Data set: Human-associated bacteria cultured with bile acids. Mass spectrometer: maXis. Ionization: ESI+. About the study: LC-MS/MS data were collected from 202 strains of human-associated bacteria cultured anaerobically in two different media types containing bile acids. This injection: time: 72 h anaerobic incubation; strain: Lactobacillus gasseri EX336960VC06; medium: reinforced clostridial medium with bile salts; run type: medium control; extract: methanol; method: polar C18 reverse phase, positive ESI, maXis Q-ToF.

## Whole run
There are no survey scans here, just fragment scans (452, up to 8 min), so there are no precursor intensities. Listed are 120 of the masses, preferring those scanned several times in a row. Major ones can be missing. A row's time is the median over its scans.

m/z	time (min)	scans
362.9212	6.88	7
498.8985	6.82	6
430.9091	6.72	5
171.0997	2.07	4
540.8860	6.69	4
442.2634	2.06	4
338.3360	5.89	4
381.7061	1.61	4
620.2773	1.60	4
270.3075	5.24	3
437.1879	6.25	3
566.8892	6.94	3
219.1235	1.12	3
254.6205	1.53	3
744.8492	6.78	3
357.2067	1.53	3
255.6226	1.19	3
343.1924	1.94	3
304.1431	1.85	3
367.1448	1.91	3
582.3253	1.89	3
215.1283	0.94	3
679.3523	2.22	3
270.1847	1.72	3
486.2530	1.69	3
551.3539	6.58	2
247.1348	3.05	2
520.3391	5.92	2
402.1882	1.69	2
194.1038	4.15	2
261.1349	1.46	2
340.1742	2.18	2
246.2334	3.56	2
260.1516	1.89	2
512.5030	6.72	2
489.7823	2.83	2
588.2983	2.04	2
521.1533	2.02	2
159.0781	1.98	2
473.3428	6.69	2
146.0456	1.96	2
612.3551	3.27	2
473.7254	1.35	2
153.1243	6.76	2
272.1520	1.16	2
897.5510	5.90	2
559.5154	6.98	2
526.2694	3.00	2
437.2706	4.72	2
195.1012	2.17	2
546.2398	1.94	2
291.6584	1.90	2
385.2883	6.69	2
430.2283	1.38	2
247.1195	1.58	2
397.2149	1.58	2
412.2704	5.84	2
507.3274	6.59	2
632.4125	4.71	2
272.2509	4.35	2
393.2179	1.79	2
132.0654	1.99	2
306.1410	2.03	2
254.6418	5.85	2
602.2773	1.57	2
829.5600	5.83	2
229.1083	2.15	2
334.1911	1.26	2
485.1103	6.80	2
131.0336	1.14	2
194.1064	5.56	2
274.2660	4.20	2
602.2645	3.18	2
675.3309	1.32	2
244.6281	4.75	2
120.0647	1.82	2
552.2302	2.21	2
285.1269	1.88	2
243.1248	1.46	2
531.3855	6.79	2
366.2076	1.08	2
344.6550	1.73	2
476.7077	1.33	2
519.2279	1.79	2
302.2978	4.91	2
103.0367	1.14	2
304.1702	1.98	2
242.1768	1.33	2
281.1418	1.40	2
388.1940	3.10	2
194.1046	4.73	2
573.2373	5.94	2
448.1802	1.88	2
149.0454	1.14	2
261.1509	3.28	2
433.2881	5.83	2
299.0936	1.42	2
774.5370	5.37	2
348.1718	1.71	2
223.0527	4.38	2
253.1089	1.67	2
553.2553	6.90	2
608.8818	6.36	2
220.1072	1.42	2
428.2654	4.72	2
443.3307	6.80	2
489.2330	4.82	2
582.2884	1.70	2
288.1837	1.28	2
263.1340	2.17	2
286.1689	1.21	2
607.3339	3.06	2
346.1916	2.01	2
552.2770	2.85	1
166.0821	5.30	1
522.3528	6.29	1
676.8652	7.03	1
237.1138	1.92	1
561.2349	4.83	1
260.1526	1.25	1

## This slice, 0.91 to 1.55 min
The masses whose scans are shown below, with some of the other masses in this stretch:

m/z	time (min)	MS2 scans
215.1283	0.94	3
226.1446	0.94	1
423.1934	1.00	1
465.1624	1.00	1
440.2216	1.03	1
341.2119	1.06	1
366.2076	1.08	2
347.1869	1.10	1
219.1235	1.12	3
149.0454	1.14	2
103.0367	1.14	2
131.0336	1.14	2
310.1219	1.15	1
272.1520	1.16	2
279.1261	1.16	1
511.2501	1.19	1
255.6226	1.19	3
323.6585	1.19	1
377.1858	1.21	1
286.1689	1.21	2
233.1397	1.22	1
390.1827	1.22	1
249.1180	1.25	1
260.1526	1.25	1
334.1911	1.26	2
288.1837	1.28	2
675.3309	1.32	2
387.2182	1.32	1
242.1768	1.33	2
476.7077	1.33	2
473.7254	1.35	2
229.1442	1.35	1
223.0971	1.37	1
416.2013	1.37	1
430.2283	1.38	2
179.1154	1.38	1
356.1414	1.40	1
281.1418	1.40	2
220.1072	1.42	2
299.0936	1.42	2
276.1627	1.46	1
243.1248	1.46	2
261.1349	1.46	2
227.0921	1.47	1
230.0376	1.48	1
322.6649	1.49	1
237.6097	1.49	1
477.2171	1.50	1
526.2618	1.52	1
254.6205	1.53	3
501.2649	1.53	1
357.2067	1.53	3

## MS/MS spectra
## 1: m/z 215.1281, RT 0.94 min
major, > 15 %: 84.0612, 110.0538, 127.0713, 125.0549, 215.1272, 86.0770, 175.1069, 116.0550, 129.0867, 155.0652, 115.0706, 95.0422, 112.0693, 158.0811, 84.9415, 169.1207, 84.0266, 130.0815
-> Best ion formula, uncertain: C11H19O4+. This spectrum alone may not be enough to confirm it. Some main peaks are unassigned, so the spectrum may be mixed.

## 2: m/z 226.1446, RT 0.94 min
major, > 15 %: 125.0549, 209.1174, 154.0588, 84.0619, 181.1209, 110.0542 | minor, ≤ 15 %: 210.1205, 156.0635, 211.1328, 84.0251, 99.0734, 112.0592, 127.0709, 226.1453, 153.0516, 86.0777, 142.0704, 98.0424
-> Neutral losses: NH3 to 209.1174. No formula scored well. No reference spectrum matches.

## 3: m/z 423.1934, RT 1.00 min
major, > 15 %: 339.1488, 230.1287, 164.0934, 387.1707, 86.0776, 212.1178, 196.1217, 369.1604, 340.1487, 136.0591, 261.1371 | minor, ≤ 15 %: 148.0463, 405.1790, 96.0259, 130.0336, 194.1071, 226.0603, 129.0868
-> Neutral losses: 2 H2O to 387.1707, 3 H2O to 369.1604. No formula scored well. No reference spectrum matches.

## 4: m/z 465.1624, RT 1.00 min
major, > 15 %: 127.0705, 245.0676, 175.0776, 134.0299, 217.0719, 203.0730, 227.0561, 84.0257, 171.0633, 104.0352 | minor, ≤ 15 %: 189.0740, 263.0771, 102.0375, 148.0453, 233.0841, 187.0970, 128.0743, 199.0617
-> Best ion formula, uncertain: C17H29N4O9S+. A better scan would help confirm this. (p = 0.66).
Candidates for C17H28N4O9S [M+H]+, with the chance of each: CSCCC(NC(=O)C(C)N)C(=O)NC(CCC(=O)O)C(=O)NC(CC(=O)O)C(=O)O (in silico) (0.14) | none of these (0.86)
Assigned peaks: 102.0375: C4H8NS+ | 104.0352: C3H6NO3+ | 171.0633: C6H9N3O3+• | 189.0740: C12H13S+ | 199.0617: C10H7N4O+ | 203.0730: C9H15O3S+ | 263.0771: C10H15O8+

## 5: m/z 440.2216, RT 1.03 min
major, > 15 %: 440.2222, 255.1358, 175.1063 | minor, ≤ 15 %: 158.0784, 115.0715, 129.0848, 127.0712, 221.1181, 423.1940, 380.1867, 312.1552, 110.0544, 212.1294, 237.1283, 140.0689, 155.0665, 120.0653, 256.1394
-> Neutral losses: NH3 to 423.1940. By mass alone: 120.0653 C4H10NO3+. No formula scored well. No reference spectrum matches.

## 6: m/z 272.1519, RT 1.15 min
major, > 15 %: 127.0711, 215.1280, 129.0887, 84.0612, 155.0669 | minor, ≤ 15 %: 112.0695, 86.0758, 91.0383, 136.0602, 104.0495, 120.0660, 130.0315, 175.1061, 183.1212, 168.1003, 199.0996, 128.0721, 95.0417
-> No formula scored well. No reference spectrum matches.

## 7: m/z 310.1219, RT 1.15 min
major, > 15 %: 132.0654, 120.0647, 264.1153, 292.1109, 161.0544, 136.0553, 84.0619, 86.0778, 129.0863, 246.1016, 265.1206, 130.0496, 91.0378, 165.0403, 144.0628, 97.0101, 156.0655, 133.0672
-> Neutral losses: H2O to 292.1109, CH2O2 to 264.1153. Candidate ion formulas, none certain: C14H20N3O3S+, score 0.79. If right, neutral C14H19N3O3S, [M+H]+. Under C14H20N3O3S+: peaks explained: 292.1109 C14H18N3O2S+, 264.1153 C13H18N3OS+, 156.0655 C7H10NO3+, 132.0654 C5H10NO3+, 130.0496 C5H8NO3+, 120.0647 C4H10NO3+, 97.0101 C5H5S+. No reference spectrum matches.

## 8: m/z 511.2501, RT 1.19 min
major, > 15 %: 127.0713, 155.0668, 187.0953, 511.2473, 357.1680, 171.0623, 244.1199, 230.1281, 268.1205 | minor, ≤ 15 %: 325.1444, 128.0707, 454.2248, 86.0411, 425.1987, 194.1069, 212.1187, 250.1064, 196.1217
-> Best ion formula, uncertain: C22H35N6O8+. (p = 0.88). Likely class: Polypeptides. A better scan would help confirm this.
Assigned peaks: 128.0707: C6H10NO2+ | 212.1187: C13H14N3+ | 230.1281: C13H16N3O+ | 244.1199: C12H14N5O+ | 250.1064: C13H16NO4+ | 511.2473: C22H35N6O8+ precursor

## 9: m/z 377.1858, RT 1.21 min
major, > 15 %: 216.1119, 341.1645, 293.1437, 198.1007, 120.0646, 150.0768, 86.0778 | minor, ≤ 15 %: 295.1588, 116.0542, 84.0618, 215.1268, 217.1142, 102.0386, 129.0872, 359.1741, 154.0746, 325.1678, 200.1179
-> Neutral losses: 2 H2O to 341.1645. By mass alone: 120.0646 C4H10NO3+. Candidate ion formulas, none certain: C15H29N4O5S+, score 0.15. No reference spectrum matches.

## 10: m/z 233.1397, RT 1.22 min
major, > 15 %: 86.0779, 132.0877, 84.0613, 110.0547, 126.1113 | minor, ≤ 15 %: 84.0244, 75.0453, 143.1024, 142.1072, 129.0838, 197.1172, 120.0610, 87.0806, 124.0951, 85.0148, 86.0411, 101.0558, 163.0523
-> Best ion formula, uncertain: C12H17N4O+. Another ion of the same compound would help confirm this. Some main peaks are unassigned, so the spectrum may be mixed.

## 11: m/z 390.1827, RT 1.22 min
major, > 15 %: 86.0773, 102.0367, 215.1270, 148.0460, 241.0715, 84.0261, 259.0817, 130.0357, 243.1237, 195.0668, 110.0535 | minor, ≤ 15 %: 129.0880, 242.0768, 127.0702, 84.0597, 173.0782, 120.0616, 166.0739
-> No formula scored well. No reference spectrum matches.

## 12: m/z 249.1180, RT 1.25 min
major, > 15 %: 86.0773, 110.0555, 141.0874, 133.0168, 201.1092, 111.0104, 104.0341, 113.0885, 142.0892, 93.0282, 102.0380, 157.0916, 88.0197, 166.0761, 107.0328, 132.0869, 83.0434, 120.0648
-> By mass alone: 120.0648 C4H10NO3+, 104.0341 C3H6NO3+. No formula scored well. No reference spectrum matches.

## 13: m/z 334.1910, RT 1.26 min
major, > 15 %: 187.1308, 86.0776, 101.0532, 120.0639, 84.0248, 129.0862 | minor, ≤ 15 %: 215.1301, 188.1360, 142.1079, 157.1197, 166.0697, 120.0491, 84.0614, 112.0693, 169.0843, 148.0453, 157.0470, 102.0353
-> By mass alone: 142.1079 C5H12N5+. No formula scored well. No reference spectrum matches.

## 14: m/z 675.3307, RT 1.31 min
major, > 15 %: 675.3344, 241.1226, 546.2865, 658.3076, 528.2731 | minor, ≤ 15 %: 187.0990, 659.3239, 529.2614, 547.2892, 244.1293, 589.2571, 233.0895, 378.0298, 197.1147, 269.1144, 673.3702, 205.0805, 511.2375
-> Ion C27H47N8O12+, likely [M+H]+ of C27H46N8O12; structure open. A better scan would help confirm this. (p = 0.79).
Candidates for C27H46N8O12 [M+H]+, with the chance of each: CC(C)CC(NC(=O)C(CCC(=O)O)NC(=O)C(N)CCCN=C(N)N)C(=O)NC(CCC(=O)O)C(=O)NC(CCC(=O)O)C(=O)O (0.12) | CCC(C)C(NC(=O)C(CCC(=O)O)NC(=O)C(N)CCCNC(=N)N)C(=O)NC(CCC(=O)O)C(=O)NC(CCC(=O)O)C(=O)O (in silico) (0.03) | none of these (0.85)
Assigned peaks: 187.0990: C12H13NO+• | 197.1147: C7H13N6O+ | 233.0895: C8H9N8O+ | 241.1226: C16H17O2+ | 528.2731: C21H42N3O12+ | 546.2865: C22H40N7O9+ | 589.2571: C22H37N8O11+ (loss of C5H10O) | 658.3076: C27H44N7O12+ (loss of NH3) | 675.3344: C27H47N8O12+ precursor

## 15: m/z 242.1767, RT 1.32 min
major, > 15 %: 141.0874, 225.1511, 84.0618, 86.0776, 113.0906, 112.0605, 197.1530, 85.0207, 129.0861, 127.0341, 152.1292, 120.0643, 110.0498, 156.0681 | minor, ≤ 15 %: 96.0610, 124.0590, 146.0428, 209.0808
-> Best ion formula, uncertain: C13H24NO3+. Some main peaks are unassigned, so the spectrum may be mixed.

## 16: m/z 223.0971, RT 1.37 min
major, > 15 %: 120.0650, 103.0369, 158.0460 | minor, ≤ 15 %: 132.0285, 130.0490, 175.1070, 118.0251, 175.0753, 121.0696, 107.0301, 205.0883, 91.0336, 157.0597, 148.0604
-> No formula scored well. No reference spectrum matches.

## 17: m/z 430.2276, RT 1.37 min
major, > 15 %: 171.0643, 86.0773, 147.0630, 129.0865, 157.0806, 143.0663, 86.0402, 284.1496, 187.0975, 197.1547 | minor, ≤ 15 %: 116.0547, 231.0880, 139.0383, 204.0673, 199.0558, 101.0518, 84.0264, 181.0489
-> Ion C18H32N5O7+, likely [M+H]+ of C18H31N5O7; structure open. A better scan would help confirm this. (p = 0.79).
Assigned peaks: 139.0383: C7H7O3+ | 171.0643: C8H11O4+ | 181.0489: C9H9O4+ | 197.1547: C12H21O2+ | 199.0558: C4H11N2O7+ | 204.0673: C14H8N2+• | 231.0880: C11H11N4O2+

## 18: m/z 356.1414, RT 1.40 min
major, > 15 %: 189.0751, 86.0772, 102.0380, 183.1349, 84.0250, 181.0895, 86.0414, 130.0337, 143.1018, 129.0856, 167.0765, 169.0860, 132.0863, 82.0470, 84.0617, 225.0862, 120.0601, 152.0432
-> No formula scored well. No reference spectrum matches.

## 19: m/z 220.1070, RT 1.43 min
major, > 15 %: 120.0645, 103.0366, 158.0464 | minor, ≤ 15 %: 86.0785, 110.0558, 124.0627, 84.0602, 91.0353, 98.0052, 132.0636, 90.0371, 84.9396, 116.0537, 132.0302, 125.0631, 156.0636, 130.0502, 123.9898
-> No formula scored well. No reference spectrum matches.

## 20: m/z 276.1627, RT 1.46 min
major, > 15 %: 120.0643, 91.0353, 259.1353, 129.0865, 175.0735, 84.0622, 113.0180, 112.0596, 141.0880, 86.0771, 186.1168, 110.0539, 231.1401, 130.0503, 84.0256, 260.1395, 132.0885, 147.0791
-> Neutral losses: NH3 to 259.1353, CH3NO to 231.1401. By mass alone: 130.0503 C5H8NO3+. No formula scored well. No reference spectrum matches.

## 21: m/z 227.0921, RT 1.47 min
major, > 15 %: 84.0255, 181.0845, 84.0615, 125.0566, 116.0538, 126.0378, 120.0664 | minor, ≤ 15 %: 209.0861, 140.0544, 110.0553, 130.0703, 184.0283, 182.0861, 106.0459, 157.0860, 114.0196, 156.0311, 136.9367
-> By mass alone: 157.0860 C8H13O3+, 120.0664 C4H10NO3+. No formula scored well. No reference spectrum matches.

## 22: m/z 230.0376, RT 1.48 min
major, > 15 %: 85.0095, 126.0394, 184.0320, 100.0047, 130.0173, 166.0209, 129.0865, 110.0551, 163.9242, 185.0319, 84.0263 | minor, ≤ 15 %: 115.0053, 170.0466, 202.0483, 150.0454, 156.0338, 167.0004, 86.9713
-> Neutral losses: CH2O2 to 184.0320, CH2O2 + H2O to 166.0209. No formula scored well. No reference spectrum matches.

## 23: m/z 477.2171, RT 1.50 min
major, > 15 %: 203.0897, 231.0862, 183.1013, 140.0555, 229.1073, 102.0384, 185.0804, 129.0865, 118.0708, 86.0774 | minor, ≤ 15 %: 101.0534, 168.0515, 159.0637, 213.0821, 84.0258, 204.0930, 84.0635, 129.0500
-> Ion C19H33N4O10+, likely [M+H]+ of C19H32N4O10; structure open. A better scan would help confirm this. (p = 0.76).
Candidates for C19H32N4O10 [M+H]+, with the chance of each: CC(C)C(NC(=O)C(CCC(=O)O)NC(=O)C(CCC(=O)O)NC(=O)C(N)C(C)O)C(=O)O (in silico) (0.10) | none of these (0.90)
Assigned peaks: 140.0555: C3H10NO5+ | 183.1013: C10H15O3+ | 185.0804: C9H13O4+ | 213.0821: C4H13N4O6+

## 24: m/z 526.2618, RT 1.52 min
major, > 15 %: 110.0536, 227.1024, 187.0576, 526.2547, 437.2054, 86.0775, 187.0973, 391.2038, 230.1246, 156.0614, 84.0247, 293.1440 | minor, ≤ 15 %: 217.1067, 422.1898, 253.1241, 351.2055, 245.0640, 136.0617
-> The ion is C22H36N7O8+. (p = 0.91). Likely class: Polypeptides. A better scan would help confirm this.
Assigned peaks: 136.0617: C5H6N5+ | 217.1067: C10H17O5+ | 227.1024: C10H15N2O4+ | 230.1246: C8H16N5O3+ | 253.1241: C6H17N6O5+ | 391.2038: C15H29N5O7+• | 437.2054: C20H29N4O7+ (loss of C2H7N3O)

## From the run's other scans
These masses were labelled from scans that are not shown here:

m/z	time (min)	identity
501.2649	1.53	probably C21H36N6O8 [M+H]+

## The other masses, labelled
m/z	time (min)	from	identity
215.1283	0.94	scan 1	tentatively C11H19O4+ (the spectrum may be mixed)
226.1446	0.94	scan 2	not assigned
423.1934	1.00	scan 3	not assigned
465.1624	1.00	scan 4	tentatively C17H29N4O9S+
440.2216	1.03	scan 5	not assigned
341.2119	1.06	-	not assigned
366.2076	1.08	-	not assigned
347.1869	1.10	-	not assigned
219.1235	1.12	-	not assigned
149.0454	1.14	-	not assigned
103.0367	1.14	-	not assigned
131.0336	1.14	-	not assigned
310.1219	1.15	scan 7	not assigned
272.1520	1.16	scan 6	not assigned
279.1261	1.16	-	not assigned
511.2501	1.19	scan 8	tentatively C22H35N6O8+
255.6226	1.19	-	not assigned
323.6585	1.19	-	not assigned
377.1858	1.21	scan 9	not assigned
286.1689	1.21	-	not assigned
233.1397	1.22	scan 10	tentatively C12H17N4O+ (the spectrum may be mixed)
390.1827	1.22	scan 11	not assigned
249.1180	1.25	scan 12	not assigned
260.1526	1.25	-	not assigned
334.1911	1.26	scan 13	not assigned
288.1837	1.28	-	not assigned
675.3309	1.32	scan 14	probably C27H46N8O12 [M+H]+
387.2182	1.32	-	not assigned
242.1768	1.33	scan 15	tentatively C13H24NO3+ (the spectrum may be mixed)
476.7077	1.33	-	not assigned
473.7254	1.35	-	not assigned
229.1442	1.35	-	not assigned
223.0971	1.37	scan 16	not assigned
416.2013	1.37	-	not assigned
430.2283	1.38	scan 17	probably C18H31N5O7 [M+H]+
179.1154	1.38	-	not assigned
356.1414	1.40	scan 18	not assigned
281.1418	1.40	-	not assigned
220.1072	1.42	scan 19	not assigned
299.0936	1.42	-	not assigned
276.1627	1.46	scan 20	not assigned
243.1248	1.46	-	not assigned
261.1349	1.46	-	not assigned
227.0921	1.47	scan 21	not assigned
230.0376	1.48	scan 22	not assigned
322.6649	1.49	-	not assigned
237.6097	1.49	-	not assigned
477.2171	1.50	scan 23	probably C19H32N4O10 [M+H]+
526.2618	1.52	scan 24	probably C22H36N7O8+
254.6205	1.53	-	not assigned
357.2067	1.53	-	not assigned